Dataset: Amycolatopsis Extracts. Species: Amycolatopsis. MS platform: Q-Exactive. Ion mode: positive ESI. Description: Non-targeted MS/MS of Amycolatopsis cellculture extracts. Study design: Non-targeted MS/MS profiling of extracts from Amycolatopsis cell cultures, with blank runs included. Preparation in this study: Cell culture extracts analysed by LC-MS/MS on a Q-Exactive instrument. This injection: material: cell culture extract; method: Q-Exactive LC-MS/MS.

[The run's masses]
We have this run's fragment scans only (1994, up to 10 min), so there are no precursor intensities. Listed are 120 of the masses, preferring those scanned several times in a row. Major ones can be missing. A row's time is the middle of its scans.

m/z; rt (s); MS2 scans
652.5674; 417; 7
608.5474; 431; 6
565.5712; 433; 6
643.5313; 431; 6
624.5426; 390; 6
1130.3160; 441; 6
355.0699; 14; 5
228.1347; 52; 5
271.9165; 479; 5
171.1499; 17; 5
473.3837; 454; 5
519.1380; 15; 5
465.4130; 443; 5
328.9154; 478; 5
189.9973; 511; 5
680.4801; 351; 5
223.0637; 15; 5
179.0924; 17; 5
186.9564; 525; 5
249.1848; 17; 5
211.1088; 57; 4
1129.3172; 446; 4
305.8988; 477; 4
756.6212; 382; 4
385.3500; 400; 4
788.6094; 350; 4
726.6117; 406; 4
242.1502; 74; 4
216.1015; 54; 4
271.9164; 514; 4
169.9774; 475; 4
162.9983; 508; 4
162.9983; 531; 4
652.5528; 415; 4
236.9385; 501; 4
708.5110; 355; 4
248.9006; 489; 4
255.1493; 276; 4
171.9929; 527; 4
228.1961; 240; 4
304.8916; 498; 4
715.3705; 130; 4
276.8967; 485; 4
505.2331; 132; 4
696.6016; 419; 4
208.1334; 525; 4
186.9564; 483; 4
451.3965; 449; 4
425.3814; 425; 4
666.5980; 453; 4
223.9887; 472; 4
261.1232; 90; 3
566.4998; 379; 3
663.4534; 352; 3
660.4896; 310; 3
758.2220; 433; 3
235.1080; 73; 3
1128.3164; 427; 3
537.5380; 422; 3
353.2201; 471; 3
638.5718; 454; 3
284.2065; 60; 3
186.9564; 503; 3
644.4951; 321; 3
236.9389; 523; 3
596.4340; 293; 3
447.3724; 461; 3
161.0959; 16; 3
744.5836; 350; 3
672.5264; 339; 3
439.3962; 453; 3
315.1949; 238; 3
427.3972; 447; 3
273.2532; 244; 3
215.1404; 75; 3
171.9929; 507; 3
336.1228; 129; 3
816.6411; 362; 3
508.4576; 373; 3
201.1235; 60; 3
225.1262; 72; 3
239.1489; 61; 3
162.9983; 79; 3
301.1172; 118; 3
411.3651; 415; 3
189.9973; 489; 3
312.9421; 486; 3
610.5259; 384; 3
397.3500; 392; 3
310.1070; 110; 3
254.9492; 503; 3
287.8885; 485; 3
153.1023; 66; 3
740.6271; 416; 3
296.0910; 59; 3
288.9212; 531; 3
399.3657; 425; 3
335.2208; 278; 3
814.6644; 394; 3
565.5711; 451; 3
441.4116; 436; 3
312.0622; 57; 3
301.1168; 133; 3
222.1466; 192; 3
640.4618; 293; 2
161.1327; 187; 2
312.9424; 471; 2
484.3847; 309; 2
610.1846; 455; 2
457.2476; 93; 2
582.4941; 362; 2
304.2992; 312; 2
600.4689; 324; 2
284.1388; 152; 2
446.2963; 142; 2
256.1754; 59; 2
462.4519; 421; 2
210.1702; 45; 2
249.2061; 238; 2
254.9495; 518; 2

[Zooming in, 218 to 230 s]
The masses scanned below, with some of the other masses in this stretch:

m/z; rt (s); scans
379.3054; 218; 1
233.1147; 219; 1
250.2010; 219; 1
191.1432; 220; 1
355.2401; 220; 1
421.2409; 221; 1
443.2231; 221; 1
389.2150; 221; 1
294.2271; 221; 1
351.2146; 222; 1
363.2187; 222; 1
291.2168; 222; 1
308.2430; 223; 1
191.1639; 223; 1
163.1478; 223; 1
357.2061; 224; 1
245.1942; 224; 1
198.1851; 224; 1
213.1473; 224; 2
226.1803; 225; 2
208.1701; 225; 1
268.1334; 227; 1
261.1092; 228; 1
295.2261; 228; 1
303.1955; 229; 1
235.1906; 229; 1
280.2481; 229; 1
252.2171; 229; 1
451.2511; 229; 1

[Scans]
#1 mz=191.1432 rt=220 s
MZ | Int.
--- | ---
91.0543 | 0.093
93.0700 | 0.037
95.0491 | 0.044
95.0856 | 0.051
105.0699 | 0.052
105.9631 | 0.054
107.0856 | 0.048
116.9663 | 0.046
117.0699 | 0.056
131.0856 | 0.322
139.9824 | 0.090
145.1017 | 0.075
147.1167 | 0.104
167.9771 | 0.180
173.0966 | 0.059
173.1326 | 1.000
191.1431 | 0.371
The ion is C13H19O+. Confidence 1.00.
Peak assignments: m/z 91.0543 C7H7+ (loss of C6H12O); m/z 95.0491 C6H7O+ (loss of C7H12); m/z 95.0856 C7H11+ (loss of C6H8O); m/z 105.0699 C8H9+ (loss of C5H10O); m/z 107.0856 C8H11+ (loss of C5H8O); m/z 117.0699 C9H9+ (loss of C4H10O); m/z 131.0856 C10H11+ (loss of C3H8O); m/z 145.1017 C11H13+ (loss of C2H6O); m/z 147.1167 C11H15+ (loss of C2H4O); m/z 173.1326 C13H17+ (loss of H2O); m/z 191.1431 precursor

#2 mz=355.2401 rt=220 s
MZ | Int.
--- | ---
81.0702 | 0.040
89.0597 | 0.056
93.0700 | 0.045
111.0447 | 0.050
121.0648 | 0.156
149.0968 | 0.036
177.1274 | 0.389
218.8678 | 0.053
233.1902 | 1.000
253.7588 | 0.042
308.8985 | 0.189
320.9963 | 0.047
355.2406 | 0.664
Tentative formulas, best first: C20H36O3P+ 0.09. By mass alone: 89.0597 C4H9O2+.

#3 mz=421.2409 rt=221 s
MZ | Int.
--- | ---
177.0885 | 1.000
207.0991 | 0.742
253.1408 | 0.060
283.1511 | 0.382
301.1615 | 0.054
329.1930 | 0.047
Likely COCOCN(COC)c1nc(N(COC)COC)nc(N(COC)COC)n1 (C16H32N6O7, [M+H]+). Confidence 0.76. Likely class: Organonitrogen compounds.
Ranked candidates for C16H32N6O7 [M+H]+: COCOCN(COC)c1nc(N(COC)COC)nc(N(COC)COC)n1, p=0.76; something else, p=0.24
Peak assignments: m/z 177.0885 C7H9N6+; m/z 207.0991 C8H11N6O+; m/z 253.1408 C9H21N2O6+ (loss of C7H12N4O); m/z 283.1511 C10H23N2O7+ (loss of C6H10N4); m/z 301.1615 C11H21N6O4+ (loss of C5H12O3); m/z 329.1930 C13H25N6O4+ (loss of C3H8O3)

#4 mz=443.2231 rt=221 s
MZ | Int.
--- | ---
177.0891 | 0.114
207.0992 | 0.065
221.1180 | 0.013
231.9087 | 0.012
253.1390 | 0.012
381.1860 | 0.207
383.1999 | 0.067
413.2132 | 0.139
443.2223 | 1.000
Appears at about the same time as scan 3, and the two masses fit one molecule, C16H32N6O7, as [M+H]+ there and [M+Na]+ here. [M+Na]+ of C16H32N6O7; a weak lead is COCOCN(COC)c1nc(N(COC)COC)nc(N(COC)COC)n1 or something close to it. Confidence 0.51. Likely class: Organonitrogen compounds.
Ranked candidates for C16H32N6O7 [M+Na]+: COCOCN(COC)c1nc(N(COC)COC)nc(N(COC)COC)n1, p=0.27; COCN(COC)c1nc(N(COC)COC)nc(N(COC)COCCO)n1 (in silico), p=0.12; something else, p=0.61
Peak assignments: m/z 383.1999 C14H28N6NaO5+ (loss of C2H4O2); m/z 413.2132 C15H30N6NaO6+ (loss of CH2O); m/z 443.2223 precursor

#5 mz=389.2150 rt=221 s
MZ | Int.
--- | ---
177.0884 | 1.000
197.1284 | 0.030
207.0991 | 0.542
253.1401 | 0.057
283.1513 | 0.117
Likely formula C15H28N6O6 ([M+H]+, ion C15H29N6O6+). Confidence 0.88.
Ranked candidates for C15H28N6O6 [M+H]+: COCN(COC)c1nc(N(COC)COC)nc(N2COC(C)OC2)n1, p=0.10; COCN(COC)c1nc(N(COC)COC)nc(N(COC)C(C)=O)n1 (in silico), p=0.03; something else, p=0.87
Peak assignments: m/z 177.0884 C7H9N6+; m/z 207.0991 C8H11N6O+; m/z 283.1513 C11H19N6O3+ (loss of C4H10O3)

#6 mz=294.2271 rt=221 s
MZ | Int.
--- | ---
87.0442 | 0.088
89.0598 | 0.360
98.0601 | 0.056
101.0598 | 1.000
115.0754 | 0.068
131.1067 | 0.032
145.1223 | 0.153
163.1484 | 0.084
The ion is C14H32NO5+. Confidence 1.00.
Peak assignments: m/z 87.0442 C4H7O2+; m/z 89.0598 C4H9O2+; m/z 101.0598 C5H9O2+; m/z 115.0754 C6H11O2+; m/z 145.1223 C8H17O2+ (loss of C6H15NO3); m/z 163.1484 C12H19+

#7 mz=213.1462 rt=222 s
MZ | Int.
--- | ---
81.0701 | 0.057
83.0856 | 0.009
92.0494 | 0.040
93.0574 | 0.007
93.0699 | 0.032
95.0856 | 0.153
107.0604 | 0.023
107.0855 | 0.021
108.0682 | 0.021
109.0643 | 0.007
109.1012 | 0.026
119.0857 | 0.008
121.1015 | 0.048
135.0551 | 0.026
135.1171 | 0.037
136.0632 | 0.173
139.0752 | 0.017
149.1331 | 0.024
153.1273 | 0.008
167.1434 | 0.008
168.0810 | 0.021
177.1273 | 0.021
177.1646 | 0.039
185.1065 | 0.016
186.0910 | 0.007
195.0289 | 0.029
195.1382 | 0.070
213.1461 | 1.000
The ion is C10H22NaO3+. This ion alone may not settle the call.

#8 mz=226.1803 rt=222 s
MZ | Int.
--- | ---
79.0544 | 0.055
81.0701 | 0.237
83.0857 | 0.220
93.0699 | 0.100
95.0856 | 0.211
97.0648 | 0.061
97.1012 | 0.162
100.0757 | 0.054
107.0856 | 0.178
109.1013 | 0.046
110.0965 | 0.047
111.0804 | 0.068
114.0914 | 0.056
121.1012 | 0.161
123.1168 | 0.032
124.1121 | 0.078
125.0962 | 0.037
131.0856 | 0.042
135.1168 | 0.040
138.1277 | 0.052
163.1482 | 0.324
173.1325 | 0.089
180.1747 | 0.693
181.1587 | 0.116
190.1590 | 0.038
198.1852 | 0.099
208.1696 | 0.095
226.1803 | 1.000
Level 3: related to the [M+H-H2O]+ ion of Brassylic acid, O=C(O)CCCCCCCCCCCC(=O)O, with +HN -O (-0.9840 Da). Ion formula C13H24NO2+. Reads as O replaced by NH (such as acid to amide). The formula is firmer than the structure.
Peak assignments: m/z 79.0544 C6H7+ (loss of C7H17NO2); m/z 81.0701 C6H9+ (loss of C7H15NO2); m/z 83.0857 C6H11+ (loss of C7H13NO2); m/z 93.0699 C7H9+ (loss of C6H15NO2); m/z 95.0856 C7H11+ (loss of C6H13NO2); m/z 97.0648 C6H9O+ (loss of C7H15NO); m/z 97.1012 C7H13+ (loss of C6H11NO2); m/z 100.0757 C5H10NO+ (loss of C8H14O); m/z 107.0856 C8H11+ (loss of C5H13NO2); m/z 109.1013 C8H13+ (loss of C5H11NO2); m/z 110.0965 C7H12N+ (loss of C6H12O2); m/z 111.0804 C7H11O+ (loss of C6H13NO); m/z 114.0914 C6H12NO+ (loss of C7H12O); m/z 121.1012 C9H13+ (loss of C4H11NO2); m/z 123.1168 C9H15+ (loss of C4H9NO2); m/z 124.1121 C8H14N+ (loss of C5H10O2); m/z 125.0962 C8H13O+ (loss of C5H11NO); m/z 131.0856 C10H11+; m/z 135.1168 C10H15+ (loss of C3H9NO2); m/z 138.1277 C9H16N+ (loss of C4H8O2); m/z 163.1482 C12H19+ (loss of CH5NO2); m/z 173.1325 C13H17+ (loss of 2 H2O + NH3); m/z 180.1747 C12H22N+ (loss of CH2O2); m/z 181.1587 C12H21O+ (loss of CH3NO); m/z 190.1590 C13H20N+ (loss of 2 H2O); m/z 208.1696 C13H22NO+ (loss of H2O); m/z 226.1803 precursor

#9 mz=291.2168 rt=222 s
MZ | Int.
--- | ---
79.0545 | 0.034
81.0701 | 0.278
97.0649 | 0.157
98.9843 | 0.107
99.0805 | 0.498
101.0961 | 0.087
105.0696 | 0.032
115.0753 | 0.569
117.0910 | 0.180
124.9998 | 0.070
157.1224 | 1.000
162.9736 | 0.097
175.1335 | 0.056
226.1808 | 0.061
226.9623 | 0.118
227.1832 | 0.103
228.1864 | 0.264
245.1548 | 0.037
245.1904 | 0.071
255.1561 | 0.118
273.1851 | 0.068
Likely formula C15H30O5 ([M+H]+, ion C15H31O5+). Confidence 0.81.
Peak assignments: m/z 81.0701 C6H9+; m/z 97.0649 C6H9O+; m/z 99.0805 C6H11O+ (loss of C9H20O4); m/z 101.0961 C6H13O+ (loss of C9H18O4); m/z 115.0753 C6H11O2+ (loss of C9H20O3); m/z 117.0910 C6H13O2+ (loss of C9H18O3); m/z 157.1224 C9H17O2+ (loss of C6H14O3); m/z 175.1335 C9H19O3+ (loss of C6H12O2)

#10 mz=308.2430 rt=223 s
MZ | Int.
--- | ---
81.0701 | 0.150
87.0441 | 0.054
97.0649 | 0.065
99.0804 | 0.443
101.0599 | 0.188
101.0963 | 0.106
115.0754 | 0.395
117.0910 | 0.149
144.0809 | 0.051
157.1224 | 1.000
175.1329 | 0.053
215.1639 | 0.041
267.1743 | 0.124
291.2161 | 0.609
Comes out with scan 9, and together they fit one molecule, C15H30O5, as [M+H]+ there and [M+NH4]+ here. That would make the ion C15H34NO5+.
Peak assignments: m/z 81.0701 C6H9+; m/z 87.0441 C4H7O2+; m/z 97.0649 C6H9O+; m/z 99.0804 C6H11O+; m/z 101.0599 C5H9O2+; m/z 101.0963 C6H13O+; m/z 115.0754 C6H11O2+; m/z 117.0910 C6H13O2+ (loss of C9H21NO3); m/z 157.1224 C9H17O2+; m/z 175.1329 C9H19O3+ (loss of C6H15NO2); m/z 215.1639 C12H23O3+; m/z 291.2161 C15H31O5+ (loss of NH3)

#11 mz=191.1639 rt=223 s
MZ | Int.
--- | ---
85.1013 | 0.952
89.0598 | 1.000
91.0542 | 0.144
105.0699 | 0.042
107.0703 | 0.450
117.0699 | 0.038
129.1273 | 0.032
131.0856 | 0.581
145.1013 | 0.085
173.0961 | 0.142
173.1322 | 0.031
Likely formula C10H22O3 ([M+H]+, ion C10H23O3+). Confidence 0.95.
Ranked candidates for C10H22O3 [M+H]+: 2-[2-(4-methylpentoxy)ethoxy]ethanol, CC(C)CCCOCCOCCO, p=0.07; 2-[2-(Hexyloxy)ethoxy]ethanol, CCCCCCOCCOCCO, p=0.06; something else, p=0.87
Peak assignments: m/z 85.1013 C6H13+ (loss of C4H10O3); m/z 89.0598 C4H9O2+ (loss of C6H14O); m/z 107.0703 C4H11O3+ (loss of C6H12)

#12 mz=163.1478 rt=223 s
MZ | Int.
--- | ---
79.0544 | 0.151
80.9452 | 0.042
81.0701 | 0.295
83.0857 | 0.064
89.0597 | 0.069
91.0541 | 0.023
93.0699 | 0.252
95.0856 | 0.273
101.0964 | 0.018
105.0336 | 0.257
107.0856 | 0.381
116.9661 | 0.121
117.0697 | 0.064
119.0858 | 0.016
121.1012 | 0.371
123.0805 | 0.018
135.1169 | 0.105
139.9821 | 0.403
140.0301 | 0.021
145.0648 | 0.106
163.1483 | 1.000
The ion is C12H19+. May be an in-source fragment. Confidence 0.96.
Peak assignments: m/z 79.0544 C6H7+ (loss of C6H12); m/z 81.0701 C6H9+ (loss of C6H10); m/z 83.0857 C6H11+ (loss of C6H8); m/z 91.0541 C7H7+ (loss of C5H12); m/z 93.0699 C7H9+ (loss of C5H10); m/z 95.0856 C7H11+ (loss of C5H8); m/z 107.0856 C8H11+ (loss of C4H8); m/z 119.0858 C9H11+ (loss of C3H8); m/z 121.1012 C9H13+ (loss of C3H6); m/z 135.1169 C10H15+ (loss of C2H4); m/z 163.1483 precursor

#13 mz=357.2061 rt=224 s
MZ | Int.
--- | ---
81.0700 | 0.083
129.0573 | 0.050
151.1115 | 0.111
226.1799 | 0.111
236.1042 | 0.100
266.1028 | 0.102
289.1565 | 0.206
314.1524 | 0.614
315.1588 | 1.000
Best ion formula, uncertain: C22H29O4+. Confidence 0.68.
Peak assignments: m/z 81.0700 C6H9+; m/z 151.1115 C10H15O+; m/z 236.1042 C13H16O4+•; m/z 314.1524 C19H22O4+•; m/z 315.1588 C19H23O4+ (loss of C3H6)

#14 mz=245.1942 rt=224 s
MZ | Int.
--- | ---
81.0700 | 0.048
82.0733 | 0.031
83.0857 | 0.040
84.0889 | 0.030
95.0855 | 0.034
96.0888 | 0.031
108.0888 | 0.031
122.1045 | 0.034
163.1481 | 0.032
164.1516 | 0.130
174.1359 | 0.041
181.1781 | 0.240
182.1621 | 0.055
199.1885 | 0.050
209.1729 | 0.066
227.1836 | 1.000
Best ion formula, uncertain: C13H26NO3+. What was isolated is the M+1 isotope of that ion.

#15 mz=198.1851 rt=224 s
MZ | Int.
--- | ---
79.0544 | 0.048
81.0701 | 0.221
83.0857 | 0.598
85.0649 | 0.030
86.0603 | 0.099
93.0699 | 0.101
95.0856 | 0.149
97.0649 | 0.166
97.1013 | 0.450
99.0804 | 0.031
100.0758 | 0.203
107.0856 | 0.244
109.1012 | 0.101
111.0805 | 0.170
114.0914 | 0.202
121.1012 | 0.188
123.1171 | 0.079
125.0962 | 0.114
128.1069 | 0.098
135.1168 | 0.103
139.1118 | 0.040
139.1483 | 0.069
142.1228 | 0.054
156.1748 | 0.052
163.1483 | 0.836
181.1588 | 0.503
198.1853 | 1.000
The ion is C12H24NO+. Confidence 1.00.
Peak assignments: m/z 79.0544 C6H7+; m/z 81.0701 C6H9+ (loss of C6H15NO); m/z 83.0857 C6H11+ (loss of C6H13NO); m/z 86.0603 C4H8NO+ (loss of C8H16); m/z 93.0699 C7H9+; m/z 95.0856 C7H11+ (loss of C5H13NO); m/z 97.0649 C6H9O+ (loss of C6H15N); m/z 97.1013 C7H13+ (loss of C5H11NO); m/z 100.0758 C5H10NO+ (loss of C7H14); m/z 107.0856 C8H11+; m/z 109.1012 C8H13+ (loss of C4H11NO); m/z 111.0805 C7H11O+ (loss of C5H13N); m/z 114.0914 C6H12NO+ (loss of C6H12); m/z 121.1012 C9H13+; m/z 123.1171 C9H15+ (loss of C3H9NO); m/z 125.0962 C8H13O+ (loss of C4H11N); m/z 128.1069 C7H14NO+ (loss of C5H10); m/z 135.1168 C10H15+; m/z 139.1118 C9H15O+ (loss of C3H9N); m/z 139.1483 C10H19+ (loss of C2H5NO); m/z 142.1228 C8H16NO+ (loss of C4H8); m/z 156.1748 C10H22N+ (loss of C2H2O); m/z 163.1483 C12H19+ (loss of H2O + NH3); m/z 181.1588 C12H21O+ (loss of NH3); m/z 198.1853 precursor

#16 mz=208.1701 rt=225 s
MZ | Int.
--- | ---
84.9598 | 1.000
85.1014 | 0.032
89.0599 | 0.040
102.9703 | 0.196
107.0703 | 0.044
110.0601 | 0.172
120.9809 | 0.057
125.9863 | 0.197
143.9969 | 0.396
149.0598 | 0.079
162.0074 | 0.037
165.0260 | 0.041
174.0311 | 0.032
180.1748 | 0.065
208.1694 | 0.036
Best ion formula, uncertain: C13H22NO+. This ion alone may not settle the call. Much of the strong signal is not assigned to this ion.

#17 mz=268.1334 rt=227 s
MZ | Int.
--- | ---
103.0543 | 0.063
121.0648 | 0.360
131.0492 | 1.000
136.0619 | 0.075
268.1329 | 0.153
The ion is C17H18NO2+. Confidence 1.00. Likely class: Cinnamic acids and derivatives.
Peak assignments: m/z 103.0543 C8H7+ (loss of C9H11NO2); m/z 121.0648 C8H9O+ (loss of C9H9NO); m/z 131.0492 C9H7O+ (loss of C8H11NO); m/z 268.1329 precursor

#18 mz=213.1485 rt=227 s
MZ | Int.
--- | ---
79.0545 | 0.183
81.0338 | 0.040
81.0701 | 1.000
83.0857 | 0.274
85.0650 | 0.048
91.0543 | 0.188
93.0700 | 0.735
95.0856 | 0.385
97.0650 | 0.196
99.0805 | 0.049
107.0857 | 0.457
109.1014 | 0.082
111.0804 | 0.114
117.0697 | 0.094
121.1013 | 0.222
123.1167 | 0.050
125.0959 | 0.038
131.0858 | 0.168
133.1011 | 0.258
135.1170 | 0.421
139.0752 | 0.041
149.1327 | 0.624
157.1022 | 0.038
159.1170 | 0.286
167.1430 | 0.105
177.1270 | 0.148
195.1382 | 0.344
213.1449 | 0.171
Elutes with scan 11, and the two masses fit one molecule, C10H22O3, as [M+H]+ there and [M+Na]+ here. Going by this scan only: The ion is C12H21O3+. Confidence 1.00.
Peak assignments: m/z 79.0545 C6H7+ (loss of C6H14O3); m/z 81.0338 C5H5O+ (loss of C7H16O2); m/z 81.0701 C6H9+ (loss of C6H12O3); m/z 83.0857 C6H11+ (loss of C6H10O3); m/z 85.0650 C5H9O+ (loss of C7H12O2); m/z 91.0543 C7H7+; m/z 93.0700 C7H9+ (loss of C5H12O3); m/z 95.0856 C7H11+ (loss of C5H10O3); m/z 97.0650 C6H9O+ (loss of C6H12O2); m/z 99.0805 C6H11O+ (loss of C6H10O2); m/z 107.0857 C8H11+ (loss of C4H10O3); m/z 109.1014 C8H13+ (loss of C4H8O3); m/z 111.0804 C7H11O+ (loss of C5H10O2); m/z 117.0697 C9H9+; m/z 121.1013 C9H13+ (loss of C3H8O3); m/z 123.1167 C9H15+ (loss of C3H6O3); m/z 131.0858 C10H11+; m/z 133.1011 C10H13+; m/z 135.1170 C10H15+ (loss of C2H6O3); m/z 139.0752 C8H11O2+ (loss of C4H10O); m/z 149.1327 C11H17+ (loss of CH2O2 + H2O); m/z 159.1170 C12H15+ (loss of 3 H2O); m/z 167.1430 C11H19O+ (loss of CH2O2); m/z 177.1270 C12H17O+ (loss of 2 H2O); m/z 195.1382 C12H19O2+ (loss of H2O)

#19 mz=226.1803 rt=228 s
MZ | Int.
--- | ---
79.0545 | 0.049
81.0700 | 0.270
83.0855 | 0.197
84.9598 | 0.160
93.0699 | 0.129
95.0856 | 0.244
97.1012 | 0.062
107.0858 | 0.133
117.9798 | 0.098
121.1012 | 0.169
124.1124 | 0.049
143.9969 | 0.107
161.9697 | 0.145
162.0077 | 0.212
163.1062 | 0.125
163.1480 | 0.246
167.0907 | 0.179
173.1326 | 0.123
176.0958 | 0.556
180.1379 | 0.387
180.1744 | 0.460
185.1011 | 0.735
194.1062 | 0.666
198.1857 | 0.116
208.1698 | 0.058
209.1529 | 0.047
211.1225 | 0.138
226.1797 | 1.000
Best ion formula, uncertain: C13H24NO2+.

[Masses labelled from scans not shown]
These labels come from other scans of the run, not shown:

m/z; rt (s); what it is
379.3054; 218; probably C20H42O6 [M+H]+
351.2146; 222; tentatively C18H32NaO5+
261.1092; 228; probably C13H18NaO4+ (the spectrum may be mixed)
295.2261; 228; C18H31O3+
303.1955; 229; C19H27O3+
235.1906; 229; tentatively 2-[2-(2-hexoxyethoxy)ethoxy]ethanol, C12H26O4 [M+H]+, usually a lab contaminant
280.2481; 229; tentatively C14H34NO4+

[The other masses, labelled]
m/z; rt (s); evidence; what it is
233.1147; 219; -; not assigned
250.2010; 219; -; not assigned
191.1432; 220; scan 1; C13H19O+
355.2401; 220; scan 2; not assigned
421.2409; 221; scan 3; likely COCOCN(COC)c1nc(N(COC)COC)nc(N(COC)COC)n1, C16H32N6O7 [M+H]+, usually a lab contaminant
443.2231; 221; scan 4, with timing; probably [M+Na]+ of the molecule that gives 421.2409 (likely COCOCN(COC)c1nc(N(COC)COC)nc(N(COC)COC)n1), usually a lab contaminant
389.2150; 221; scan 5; probably C15H28N6O6 [M+H]+
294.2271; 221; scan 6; C14H32NO5+
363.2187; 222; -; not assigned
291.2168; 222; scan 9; probably C15H30O5 [M+H]+
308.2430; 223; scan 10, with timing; probably [M+NH4]+ of the molecule that gives 291.2168 (C15H30O5)
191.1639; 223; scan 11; probably C10H22O3 [M+H]+
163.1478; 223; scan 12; C12H19+
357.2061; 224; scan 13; tentatively C22H29O4+
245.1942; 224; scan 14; perhaps an isotope peak of C13H26NO3+
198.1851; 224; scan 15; C12H24NO+
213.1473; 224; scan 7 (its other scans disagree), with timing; probably [M+Na]+ of the molecule that gives 191.1639 (C10H22O3)
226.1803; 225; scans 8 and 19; C13H24NO2+
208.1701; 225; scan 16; tentatively C13H22NO+ (the spectrum may be mixed)
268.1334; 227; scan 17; C17H18NO2+
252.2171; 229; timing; probably [M+NH4]+ of the molecule that gives 235.1906 (tentatively 2-[2-(2-hexoxyethoxy)ethoxy]ethanol), usually a lab contaminant
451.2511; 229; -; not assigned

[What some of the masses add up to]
- At 221 s, 2 masses probably come from one molecule, likely COCOCN(COC)c1nc(N(COC)COC)nc(N(COC)COC)n1 (C16H32N6O7), usually a lab contaminant: 421.2409 [M+H]+ and 443.2231 [M+Na]+.
- At 222 s, 2 masses probably come from one molecule, C15H30O5: 291.2168 [M+H]+ and 308.2430 [M+NH4]+.
- At 223 s, 2 masses probably come from one molecule, C10H22O3: 191.1639 [M+H]+ and 213.1473 [M+Na]+.
- At 229 s, 2 masses probably come from one molecule, tentatively 2-[2-(2-hexoxyethoxy)ethoxy]ethanol (C12H26O4), usually a lab contaminant: 235.1906 [M+H]+ and 252.2171 [M+NH4]+.